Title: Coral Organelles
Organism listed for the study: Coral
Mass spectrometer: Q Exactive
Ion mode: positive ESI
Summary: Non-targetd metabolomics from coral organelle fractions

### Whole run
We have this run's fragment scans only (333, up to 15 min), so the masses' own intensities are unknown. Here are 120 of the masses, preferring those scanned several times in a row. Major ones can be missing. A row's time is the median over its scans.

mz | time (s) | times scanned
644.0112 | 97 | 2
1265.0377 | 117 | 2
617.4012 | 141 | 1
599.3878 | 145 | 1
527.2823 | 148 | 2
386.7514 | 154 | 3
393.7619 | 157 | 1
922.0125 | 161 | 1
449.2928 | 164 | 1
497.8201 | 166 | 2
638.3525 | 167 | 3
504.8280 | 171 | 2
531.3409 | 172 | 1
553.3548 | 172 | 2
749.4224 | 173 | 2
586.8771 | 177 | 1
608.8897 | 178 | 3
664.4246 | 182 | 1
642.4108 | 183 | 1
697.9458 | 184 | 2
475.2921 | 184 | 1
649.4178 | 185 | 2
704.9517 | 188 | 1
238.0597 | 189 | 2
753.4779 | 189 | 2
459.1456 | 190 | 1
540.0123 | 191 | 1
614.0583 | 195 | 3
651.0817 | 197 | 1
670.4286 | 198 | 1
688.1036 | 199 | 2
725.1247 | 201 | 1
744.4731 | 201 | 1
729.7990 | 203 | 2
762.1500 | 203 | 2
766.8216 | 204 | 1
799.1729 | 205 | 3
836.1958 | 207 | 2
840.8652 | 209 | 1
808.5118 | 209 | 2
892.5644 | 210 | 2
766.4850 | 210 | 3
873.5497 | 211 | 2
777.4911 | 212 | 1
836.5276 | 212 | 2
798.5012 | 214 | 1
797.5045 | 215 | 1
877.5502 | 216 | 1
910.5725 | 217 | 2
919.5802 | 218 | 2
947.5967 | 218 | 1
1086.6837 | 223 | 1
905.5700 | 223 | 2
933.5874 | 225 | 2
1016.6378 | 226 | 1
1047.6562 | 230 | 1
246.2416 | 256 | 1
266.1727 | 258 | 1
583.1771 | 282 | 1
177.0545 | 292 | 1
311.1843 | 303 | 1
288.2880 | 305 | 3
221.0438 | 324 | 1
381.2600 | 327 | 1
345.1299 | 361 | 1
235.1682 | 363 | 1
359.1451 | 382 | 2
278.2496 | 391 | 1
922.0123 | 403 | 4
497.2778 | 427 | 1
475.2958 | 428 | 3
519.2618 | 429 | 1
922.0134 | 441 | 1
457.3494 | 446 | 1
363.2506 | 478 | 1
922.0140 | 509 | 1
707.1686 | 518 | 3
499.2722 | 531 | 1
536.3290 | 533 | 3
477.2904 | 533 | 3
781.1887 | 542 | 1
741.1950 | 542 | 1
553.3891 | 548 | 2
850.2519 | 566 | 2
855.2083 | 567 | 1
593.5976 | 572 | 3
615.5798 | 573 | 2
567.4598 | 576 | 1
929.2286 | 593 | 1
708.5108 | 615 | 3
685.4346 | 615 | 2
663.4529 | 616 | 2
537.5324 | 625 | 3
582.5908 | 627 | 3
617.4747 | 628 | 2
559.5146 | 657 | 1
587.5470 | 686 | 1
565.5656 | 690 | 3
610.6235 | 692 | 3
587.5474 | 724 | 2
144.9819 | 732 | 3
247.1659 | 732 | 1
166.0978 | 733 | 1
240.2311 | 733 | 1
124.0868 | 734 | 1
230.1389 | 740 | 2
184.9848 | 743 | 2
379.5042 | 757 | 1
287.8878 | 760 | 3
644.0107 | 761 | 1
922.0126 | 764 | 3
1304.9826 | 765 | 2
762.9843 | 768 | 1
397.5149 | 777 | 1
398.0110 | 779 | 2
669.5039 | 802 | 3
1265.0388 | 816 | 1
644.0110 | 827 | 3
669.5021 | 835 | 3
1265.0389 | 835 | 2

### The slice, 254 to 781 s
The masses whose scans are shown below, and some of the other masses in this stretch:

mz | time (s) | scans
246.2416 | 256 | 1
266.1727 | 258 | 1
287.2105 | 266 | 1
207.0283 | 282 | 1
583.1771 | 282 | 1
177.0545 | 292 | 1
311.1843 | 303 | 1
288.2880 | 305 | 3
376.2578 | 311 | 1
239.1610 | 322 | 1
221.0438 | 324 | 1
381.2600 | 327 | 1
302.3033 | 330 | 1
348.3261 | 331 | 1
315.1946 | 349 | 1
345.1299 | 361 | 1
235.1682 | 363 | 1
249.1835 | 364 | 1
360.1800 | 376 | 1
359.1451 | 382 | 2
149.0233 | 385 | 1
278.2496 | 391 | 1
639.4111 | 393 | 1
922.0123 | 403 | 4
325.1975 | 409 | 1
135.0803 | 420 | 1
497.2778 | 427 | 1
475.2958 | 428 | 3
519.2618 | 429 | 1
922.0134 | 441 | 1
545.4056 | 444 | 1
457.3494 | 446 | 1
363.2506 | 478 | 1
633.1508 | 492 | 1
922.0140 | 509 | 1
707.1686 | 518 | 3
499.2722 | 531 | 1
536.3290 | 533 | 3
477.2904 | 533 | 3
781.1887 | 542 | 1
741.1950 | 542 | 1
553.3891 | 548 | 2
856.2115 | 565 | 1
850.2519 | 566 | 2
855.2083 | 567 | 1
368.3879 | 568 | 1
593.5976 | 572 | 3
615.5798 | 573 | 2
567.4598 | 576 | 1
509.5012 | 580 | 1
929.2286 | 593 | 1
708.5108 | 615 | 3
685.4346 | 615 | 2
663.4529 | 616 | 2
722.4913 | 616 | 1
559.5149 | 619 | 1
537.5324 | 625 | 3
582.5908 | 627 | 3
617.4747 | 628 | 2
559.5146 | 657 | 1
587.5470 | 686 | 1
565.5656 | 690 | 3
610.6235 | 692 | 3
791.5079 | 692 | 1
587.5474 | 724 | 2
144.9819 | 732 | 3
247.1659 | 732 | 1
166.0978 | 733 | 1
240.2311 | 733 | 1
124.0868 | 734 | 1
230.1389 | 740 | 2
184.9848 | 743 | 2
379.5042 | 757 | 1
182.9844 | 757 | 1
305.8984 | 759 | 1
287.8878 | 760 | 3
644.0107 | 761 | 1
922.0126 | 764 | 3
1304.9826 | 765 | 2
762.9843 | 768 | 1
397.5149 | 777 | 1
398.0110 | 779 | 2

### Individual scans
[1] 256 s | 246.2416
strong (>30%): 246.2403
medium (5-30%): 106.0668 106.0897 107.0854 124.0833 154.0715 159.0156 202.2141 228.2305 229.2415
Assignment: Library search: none. No confident formula. Losses from the precursor: H2O to 228.2305.

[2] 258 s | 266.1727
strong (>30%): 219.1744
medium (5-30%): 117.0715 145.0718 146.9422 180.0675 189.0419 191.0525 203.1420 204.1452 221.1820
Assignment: Ion formula probably C13H25NNaO3+. Another ion of the same compound would help confirm this. Much of the strong signal is not assigned to this ion.

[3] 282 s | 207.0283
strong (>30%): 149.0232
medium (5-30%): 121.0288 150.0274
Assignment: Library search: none. Candidate ion formulas, none certain: C10H7O5+, score 0.30. Losses from the precursor: C3H2O3 to 121.0288.

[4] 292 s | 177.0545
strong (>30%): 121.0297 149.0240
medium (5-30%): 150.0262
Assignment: Tentatively Monoethyl phthalate, CCOC(=O)c1ccccc1C(=O)O (C10H10O4, [M+H-H2O]+). This scan alone may not settle the call. Confidence 0.59.
Peaks:
- 149.0240 C8H5O3+ (loss of C2H4)
Structure candidates for C10H10O4 [M+H-H2O]+, most likely first:
- Monoethyl phthalate, CCOC(=O)c1ccccc1C(=O)O (59%)
- not listed (41%)

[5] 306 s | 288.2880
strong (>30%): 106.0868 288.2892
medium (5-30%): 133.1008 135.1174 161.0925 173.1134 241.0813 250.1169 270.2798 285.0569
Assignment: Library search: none. No confident formula.

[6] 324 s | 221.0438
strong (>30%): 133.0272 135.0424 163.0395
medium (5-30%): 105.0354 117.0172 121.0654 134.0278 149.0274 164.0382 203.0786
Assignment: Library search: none. No confident formula. Losses from the precursor: C3H2O3 to 135.0424. Low-mass fragments fit 121.0654 C8H9O+.

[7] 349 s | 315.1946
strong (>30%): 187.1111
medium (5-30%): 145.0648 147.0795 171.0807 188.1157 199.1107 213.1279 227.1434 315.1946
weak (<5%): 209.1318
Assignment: Tentatively CC(C)c1ccc2c(c1)C(=O)CC1C(C)(C(=O)O)CCCC21C (C20H26O3, [M+H]+). Confidence 0.67. Class: Prenol lipids.
Peaks:
- 145.0648 C10H9O+
- 171.0807 C12H11O+
- 187.1111 C13H15O+
- 209.1318 C16H17+
- 213.1279 C15H17O+
- 227.1434 C16H19O+ (loss of C4H8O2)
- 315.1946 C20H27O3+ (precursor)
Structure candidates for C20H26O3 [M+H]+, most likely first:
- CC(C)c1ccc2c(c1)C(=O)CC1C(C)(C(=O)O)CCCC21C (67%)
- CC(C)c1ccc2c(c1)C(=O)CC1C(C)(C)CCCC21C(=O)O (6%)
- CC(C)c1ccc2c(c1)C(=O)CC1C(C)(OC=O)CCCC21C (5%)
- CC(C)c1ccc2c(c1)CC(=O)C1C(C)(C(=O)O)CCCC21C (4%)
- CC(C)c1ccc2c(c1)C(=O)CC1(C)C(C(=O)O)CCCC21C (4%)
- not listed (14%)

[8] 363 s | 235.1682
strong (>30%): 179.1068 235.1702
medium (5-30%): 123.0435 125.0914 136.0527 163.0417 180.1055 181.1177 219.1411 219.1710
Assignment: Tentatively 3,5-Ditert-butyl-4-hydroxybenzaldehyde, CC(C)(C)c1cc(C=O)cc(C(C)(C)C)c1O (C15H22O2, [M+H]+). This scan alone may not settle the call. Confidence 0.65.
Peaks:
- 123.0435 C7H7O2+
- 179.1068 C11H15O2+ (loss of C4H8)
- 235.1702 C15H23O2+ (precursor)
Structure candidates for C15H22O2 [M+H]+, most likely first:
- 3,5-Ditert-butyl-4-hydroxybenzaldehyde, CC(C)(C)c1cc(C=O)cc(C(C)(C)C)c1O (65%)
- 3,5-Di-tert-butylsalicylaldehyde, CC(C)(C)c1cc(C=O)c(O)c(C(C)(C)C)c1 (15%)
- not listed (20%)

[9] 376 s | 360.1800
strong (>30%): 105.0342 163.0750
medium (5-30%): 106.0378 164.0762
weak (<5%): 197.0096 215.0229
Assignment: Ion formula probably C20H26NO5+. Another ion of the same compound would help confirm this. Confidence 0.68.
Peaks:
- 105.0342 C7H5O+
- 163.0750 C10H11O2+

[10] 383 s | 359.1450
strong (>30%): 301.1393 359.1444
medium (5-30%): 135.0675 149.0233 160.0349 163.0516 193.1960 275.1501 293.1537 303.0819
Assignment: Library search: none. Candidate ion formulas, none certain: C15H23N2O8+, score 0.21. Losses from the precursor: C4H8 to 303.0819.

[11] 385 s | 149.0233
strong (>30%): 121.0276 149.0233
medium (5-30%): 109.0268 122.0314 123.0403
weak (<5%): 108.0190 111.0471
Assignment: The ion is C8H5O3+. This scan alone may not settle the call. Confidence 0.98.
Peaks:
- 121.0276 C7H5O2+ (loss of CO)
- 149.0233 C8H5O3+ (precursor)

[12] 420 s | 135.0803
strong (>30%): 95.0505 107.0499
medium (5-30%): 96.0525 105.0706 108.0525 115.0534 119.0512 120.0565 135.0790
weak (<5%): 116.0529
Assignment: Ion C9H11O+, likely [M+H-H2O]+ of C9H12O2; structure open. This scan alone may not settle the call. Confidence 0.80.
Peaks:
- 105.0706 C8H9+ (loss of CH2O)
- 107.0499 C7H7O+ (loss of C2H4)
- 120.0565 C8H8O+•
- 135.0790 C9H11O+ (precursor)
Structure candidates for C9H12O2 [M+H-H2O]+, most likely first:
- 1-phenoxypropan-2-ol, CC(O)COc1ccccc1 (14%)
- 3-phenoxypropan-1-ol, OCCCOc1ccccc1 (4%)
- 2-phenoxy-1-Propanol, CC(CO)Oc1ccccc1 (3%)
- not listed (79%)

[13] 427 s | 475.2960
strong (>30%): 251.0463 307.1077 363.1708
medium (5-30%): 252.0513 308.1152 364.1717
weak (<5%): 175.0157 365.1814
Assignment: The ion is C28H44O4P+. This scan alone may not settle the call.

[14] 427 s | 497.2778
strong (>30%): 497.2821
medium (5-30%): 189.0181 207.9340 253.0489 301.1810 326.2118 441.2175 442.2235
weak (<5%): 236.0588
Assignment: Ion formula probably C28H43NaO4P+. Another ion of the same compound would help confirm this.

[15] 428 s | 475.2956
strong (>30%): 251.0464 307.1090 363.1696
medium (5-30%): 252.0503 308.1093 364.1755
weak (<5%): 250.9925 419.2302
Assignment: Tentatively bis(2,4-ditert-butylphenyl) hydrogen phosphate, CC(C)(C)c1ccc(OP(=O)(O)Oc2ccc(C(C)(C)C)cc2C(C)(C)C)c(C(C)(C)C)c1 (C28H43O4P, [M+H]+). Confidence 0.51. Class: Organic phosphoric acids and derivatives. This scan alone may not settle the call.
Peaks:
- 251.0464 C12H12O4P+
- 307.1090 C16H20O4P+
Structure candidates for C28H43O4P [M+H]+, most likely first:
- bis(2,4-ditert-butylphenyl) hydrogen phosphate, CC(C)(C)c1ccc(OP(=O)(O)Oc2ccc(C(C)(C)C)cc2C(C)(C)C)c(C(C)(C)C)c1 (51%)
- not listed (49%)

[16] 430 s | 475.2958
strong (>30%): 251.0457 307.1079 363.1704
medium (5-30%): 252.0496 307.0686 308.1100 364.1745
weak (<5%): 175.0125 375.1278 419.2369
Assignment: The ion is C28H44O4P+. This scan alone may not settle the call.

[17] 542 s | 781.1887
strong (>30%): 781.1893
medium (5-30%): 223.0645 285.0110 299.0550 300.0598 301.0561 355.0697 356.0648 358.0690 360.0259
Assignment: Reads as siloxane background ion. This scan alone may not settle the call. Confidence 0.93.

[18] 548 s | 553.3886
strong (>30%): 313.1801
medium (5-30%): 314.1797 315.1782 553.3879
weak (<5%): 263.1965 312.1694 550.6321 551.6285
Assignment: Ion C30H58NaO5S+, likely [M+Na]+ of C30H58O5S; structure open. Confidence 0.71.
Peaks:
- 313.1801 C15H30NaO3S+
- 553.3879 C30H58NaO5S+ (precursor)
Structure candidates for C30H58O5S [M+Na]+, most likely first:
- Didodecyl 3,3'-sulphinylbispropionate, CCCCCCCCCCCCOC(=O)CC[S+]([O-])CCC(=O)OCCCCCCCCCCCC (37%)
- not listed (63%)

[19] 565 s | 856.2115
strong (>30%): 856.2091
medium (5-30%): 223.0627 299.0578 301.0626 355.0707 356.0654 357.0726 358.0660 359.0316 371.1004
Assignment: Ion formula probably C42H40NaO18+. What was isolated is the M+1 isotope of that ion. Confidence 0.68.

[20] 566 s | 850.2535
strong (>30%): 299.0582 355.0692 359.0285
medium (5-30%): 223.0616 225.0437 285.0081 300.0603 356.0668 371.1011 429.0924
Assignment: Reads as siloxane background ion. Confidence 0.95.

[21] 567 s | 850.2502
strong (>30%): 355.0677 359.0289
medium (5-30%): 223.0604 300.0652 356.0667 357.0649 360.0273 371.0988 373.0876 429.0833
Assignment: Reads as siloxane background ion. Confidence 0.95.

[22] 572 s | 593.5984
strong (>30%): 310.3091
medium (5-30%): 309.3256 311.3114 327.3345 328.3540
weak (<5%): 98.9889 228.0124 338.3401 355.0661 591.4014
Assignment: Ion formula probably C38H77N2O2+. This scan alone may not settle the call.

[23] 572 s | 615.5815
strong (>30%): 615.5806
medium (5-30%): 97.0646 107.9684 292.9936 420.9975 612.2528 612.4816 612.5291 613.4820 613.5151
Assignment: The ion is C38H76N2NaO2+. Another ion of the same compound would help confirm this.

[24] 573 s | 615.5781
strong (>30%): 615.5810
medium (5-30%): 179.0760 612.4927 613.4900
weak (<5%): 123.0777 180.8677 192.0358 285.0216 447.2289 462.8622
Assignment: Ion formula probably C38H76N2NaO2+. Another ion of the same compound would help confirm this.

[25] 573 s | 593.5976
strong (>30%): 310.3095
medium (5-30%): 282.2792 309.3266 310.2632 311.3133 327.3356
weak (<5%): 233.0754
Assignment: Ion formula probably C38H77N2O2+. This scan alone may not settle the call. Confidence 0.70.
Peaks:
- 282.2792 C18H36NO+
- 309.3266 C20H41N2+
- 310.3095 C20H40NO+
Structure candidates for C38H76N2O2 [M+H]+, most likely first:
- CCCCCCCCCCCCCCCCCC(=O)NCCNC(=O)CCCCCCCCCCCCCCCCC (32%)
- CC(C)CCCCCCCCCCCCCCC(=O)NCCNC(=O)CCCCCCCCCCCCCCC(C)C (3%)
- not listed (65%)

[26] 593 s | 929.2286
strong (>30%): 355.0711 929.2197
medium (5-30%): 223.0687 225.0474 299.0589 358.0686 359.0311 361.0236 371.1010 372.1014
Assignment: Reads as siloxane background ion. This scan alone may not settle the call. Confidence 0.93.

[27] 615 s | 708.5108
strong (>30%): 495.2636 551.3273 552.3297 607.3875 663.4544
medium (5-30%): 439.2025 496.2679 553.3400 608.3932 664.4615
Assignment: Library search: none. Candidate ion formulas, none certain: C37H76NO7P2+, score 0.23. Losses from the precursor: C2H7N to 663.4544.

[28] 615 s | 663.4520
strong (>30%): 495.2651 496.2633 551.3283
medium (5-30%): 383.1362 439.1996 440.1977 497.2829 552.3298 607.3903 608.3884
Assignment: Likely Tris(2,4-di-tert-butylphenyl)phosphate, CC(C)(C)c1ccc(OP(=O)(Oc2ccc(C(C)(C)C)cc2C(C)(C)C)Oc2ccc(C(C)(C)C)cc2C(C)(C)C)c(C(C)(C)C)c1 (C42H63O4P, [M+H]+). Confidence 0.82.
Peaks:
- 495.2651 C30H40O4P+
- 497.2829 C30H42O4P+
- 551.3283 C34H48O4P+
- 607.3903 C38H56O4P+ (loss of C4H8)
Structure candidates for C42H63O4P [M+H]+, most likely first:
- Tris(2,4-di-tert-butylphenyl)phosphate, CC(C)(C)c1ccc(OP(=O)(Oc2ccc(C(C)(C)C)cc2C(C)(C)C)Oc2ccc(C(C)(C)C)cc2C(C)(C)C)c(C(C)(C)C)c1 (82%)
- not listed (18%)

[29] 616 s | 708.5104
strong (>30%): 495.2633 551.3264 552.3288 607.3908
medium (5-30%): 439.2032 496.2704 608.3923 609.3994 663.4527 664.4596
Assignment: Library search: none. Candidate ion formulas, none certain: C46H66N3O3+, score 0.18. Losses from the precursor: C2H7N to 663.4527.

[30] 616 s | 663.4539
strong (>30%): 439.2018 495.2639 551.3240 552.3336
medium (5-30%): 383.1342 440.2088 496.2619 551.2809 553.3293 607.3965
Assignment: Ion formula probably C42H64O4P+. This scan alone may not settle the call.

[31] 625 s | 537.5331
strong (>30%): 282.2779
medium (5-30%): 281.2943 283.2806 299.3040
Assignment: The ion is C34H69N2O2+. This scan alone may not settle the call.

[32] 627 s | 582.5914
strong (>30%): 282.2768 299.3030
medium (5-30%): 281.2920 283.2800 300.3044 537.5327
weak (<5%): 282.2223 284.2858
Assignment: Ion formula probably C36H76N3O2+. This scan alone may not settle the call.

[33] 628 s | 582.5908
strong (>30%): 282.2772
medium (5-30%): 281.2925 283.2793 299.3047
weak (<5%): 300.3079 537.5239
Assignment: Ion formula probably C36H76N3O2+. This scan alone may not settle the call.

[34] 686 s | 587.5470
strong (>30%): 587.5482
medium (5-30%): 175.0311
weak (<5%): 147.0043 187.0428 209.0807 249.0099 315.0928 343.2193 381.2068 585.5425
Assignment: Ion formula probably C36H72N2NaO2+. Another ion of the same compound would help confirm this.

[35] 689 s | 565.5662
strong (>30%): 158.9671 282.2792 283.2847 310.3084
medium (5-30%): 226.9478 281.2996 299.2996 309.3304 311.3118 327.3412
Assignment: The ion is C36H73N2O2+. This scan alone may not settle the call.

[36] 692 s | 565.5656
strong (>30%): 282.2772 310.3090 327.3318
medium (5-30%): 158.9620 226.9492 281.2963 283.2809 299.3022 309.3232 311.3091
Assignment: The ion is C36H73N2O2+. This scan alone may not settle the call.

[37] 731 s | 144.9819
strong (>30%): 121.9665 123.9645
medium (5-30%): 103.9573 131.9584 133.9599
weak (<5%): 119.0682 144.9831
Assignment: Reads as inorganic or metal-containing ion. Confidence 0.80.

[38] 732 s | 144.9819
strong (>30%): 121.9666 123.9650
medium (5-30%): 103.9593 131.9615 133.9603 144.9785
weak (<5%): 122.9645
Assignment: Reads as inorganic or metal-containing ion. Confidence 0.80.

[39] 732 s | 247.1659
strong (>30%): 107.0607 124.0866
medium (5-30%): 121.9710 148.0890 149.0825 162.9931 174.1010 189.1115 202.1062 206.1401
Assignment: Ion formula probably C11H23N2O4+. Much of the strong signal is not assigned to this ion.

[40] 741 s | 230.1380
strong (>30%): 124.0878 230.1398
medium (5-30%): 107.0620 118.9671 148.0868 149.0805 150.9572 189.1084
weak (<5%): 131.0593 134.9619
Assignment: Ion formula probably C11H20NO4+. This scan alone may not settle the call. Confidence 0.79.
Peaks:
- 149.0805 C6H13O4+ (loss of C5H7N)
- 230.1398 C11H20NO4+ (precursor)

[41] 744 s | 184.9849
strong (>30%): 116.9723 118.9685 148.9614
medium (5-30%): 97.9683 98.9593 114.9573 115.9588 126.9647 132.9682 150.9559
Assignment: Reads as inorganic or metal-containing ion. Confidence 0.80.

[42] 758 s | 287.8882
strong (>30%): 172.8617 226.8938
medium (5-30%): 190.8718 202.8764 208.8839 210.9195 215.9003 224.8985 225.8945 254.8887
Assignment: Reads as inorganic or metal-containing ion. Confidence 0.80.

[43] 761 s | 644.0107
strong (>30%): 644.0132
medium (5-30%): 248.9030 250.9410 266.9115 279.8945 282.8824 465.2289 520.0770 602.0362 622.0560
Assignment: Reads as inorganic or metal-containing ion. Confidence 0.65.

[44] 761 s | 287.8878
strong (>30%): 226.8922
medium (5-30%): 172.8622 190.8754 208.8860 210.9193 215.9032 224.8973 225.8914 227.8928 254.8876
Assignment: Reads as inorganic or metal-containing ion. Confidence 0.80.

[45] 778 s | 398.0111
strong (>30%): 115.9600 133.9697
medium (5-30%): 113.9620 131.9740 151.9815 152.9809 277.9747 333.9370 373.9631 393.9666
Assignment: Reads as inorganic or metal-containing ion. Confidence 0.80.

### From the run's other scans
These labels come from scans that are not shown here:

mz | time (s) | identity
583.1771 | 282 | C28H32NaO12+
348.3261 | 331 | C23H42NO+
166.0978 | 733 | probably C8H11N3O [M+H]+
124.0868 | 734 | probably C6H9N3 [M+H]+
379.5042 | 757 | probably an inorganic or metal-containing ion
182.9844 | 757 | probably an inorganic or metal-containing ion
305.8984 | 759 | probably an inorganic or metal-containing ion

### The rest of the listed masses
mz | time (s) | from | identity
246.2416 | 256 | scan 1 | unlabelled
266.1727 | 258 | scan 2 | tentatively C13H25NNaO3+ (the spectrum may be mixed)
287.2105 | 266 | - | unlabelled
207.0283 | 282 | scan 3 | unlabelled
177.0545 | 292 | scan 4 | tentatively Monoethyl phthalate, C10H10O4 [M+H-H2O]+, usually a lab contaminant
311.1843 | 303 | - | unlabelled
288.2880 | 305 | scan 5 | unlabelled
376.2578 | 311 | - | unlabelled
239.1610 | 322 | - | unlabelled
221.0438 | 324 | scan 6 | unlabelled
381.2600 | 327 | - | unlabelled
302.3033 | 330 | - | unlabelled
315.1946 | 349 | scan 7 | tentatively CC(C)c1ccc2c(c1)C(=O)CC1C(C)(C(=O)O)CCCC21C, C20H26O3 [M+H]+
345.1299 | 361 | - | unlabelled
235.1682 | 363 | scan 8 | tentatively 3,5-Ditert-butyl-4-hydroxybenzaldehyde, C15H22O2 [M+H]+, usually a lab contaminant
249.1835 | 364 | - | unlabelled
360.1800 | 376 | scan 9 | tentatively C20H26NO5+
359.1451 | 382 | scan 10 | unlabelled
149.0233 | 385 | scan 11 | probably C8H5O3+
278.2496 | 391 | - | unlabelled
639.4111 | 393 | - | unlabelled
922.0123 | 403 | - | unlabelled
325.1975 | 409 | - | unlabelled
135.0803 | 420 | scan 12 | probably C9H12O2 [M+H-H2O]+
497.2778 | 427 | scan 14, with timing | probably [M+Na]+ of the molecule that gives 475.2958 (C28H43O4P), usually a lab contaminant
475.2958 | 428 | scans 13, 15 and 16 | tentatively bis(2,4-ditert-butylphenyl) hydrogen phosphate, C28H43O4P [M+H]+, usually a lab contaminant
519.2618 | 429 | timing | probably [M+2Na-H]+ of the molecule that gives 475.2958 (C28H43O4P), usually a lab contaminant
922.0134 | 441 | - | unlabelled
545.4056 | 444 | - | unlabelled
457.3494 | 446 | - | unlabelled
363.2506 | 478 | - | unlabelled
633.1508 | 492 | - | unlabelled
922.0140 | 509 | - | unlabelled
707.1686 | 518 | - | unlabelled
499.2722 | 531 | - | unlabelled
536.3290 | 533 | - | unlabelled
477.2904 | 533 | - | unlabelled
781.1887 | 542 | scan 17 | probably a siloxane background ion
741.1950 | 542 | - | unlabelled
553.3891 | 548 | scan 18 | probably C30H58O5S [M+Na]+
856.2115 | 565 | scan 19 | perhaps an isotope peak of C42H40NaO18+
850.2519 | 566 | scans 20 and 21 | probably a siloxane background ion
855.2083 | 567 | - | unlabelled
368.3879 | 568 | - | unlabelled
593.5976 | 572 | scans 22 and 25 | tentatively C38H77N2O2+
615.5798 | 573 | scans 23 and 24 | probably C38H76N2NaO2+
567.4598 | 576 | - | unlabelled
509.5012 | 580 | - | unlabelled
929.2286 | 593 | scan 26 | probably a siloxane background ion
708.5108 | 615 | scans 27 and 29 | unlabelled
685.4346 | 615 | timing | probably [M+Na]+ of the molecule that gives 663.4529 (likely Tris(2,4-di-tert-butylphenyl)phosphate), usually a lab contaminant
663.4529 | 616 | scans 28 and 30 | likely Tris(2,4-di-tert-butylphenyl)phosphate, C42H63O4P [M+H]+, usually a lab contaminant
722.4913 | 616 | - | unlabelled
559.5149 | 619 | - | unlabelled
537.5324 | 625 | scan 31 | probably C34H69N2O2+
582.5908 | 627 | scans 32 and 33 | tentatively C36H76N3O2+
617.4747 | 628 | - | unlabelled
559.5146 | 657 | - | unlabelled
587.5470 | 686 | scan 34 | tentatively C36H72N2NaO2+
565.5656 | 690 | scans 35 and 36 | probably C36H73N2O2+
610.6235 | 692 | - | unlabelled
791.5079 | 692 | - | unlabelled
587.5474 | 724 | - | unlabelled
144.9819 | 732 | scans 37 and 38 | probably an inorganic or metal-containing ion
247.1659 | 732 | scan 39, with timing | tentatively C11H23N2O4+ (the spectrum may be mixed), though it may just be [2M+H]+ of the molecule that gives 124.0868 (C6H9N3)
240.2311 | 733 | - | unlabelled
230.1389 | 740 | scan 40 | tentatively C11H20NO4+
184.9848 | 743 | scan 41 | probably an inorganic or metal-containing ion
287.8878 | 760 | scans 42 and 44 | probably an inorganic or metal-containing ion
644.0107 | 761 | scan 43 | probably an inorganic or metal-containing ion
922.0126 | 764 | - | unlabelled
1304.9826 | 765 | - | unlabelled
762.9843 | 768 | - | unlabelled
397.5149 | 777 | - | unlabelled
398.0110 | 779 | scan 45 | probably an inorganic or metal-containing ion

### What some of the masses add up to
- At 428 s, 3 masses probably come from one molecule, tentatively bis(2,4-ditert-butylphenyl) hydrogen phosphate (C28H43O4P), usually a lab contaminant: 475.2958 [M+H]+, 497.2778 [M+Na]+ and 519.2618 [M+2Na-H]+.
- At 616 s, 2 masses probably come from one molecule, likely Tris(2,4-di-tert-butylphenyl)phosphate (C42H63O4P), usually a lab contaminant: 663.4529 [M+H]+ and 685.4346 [M+Na]+.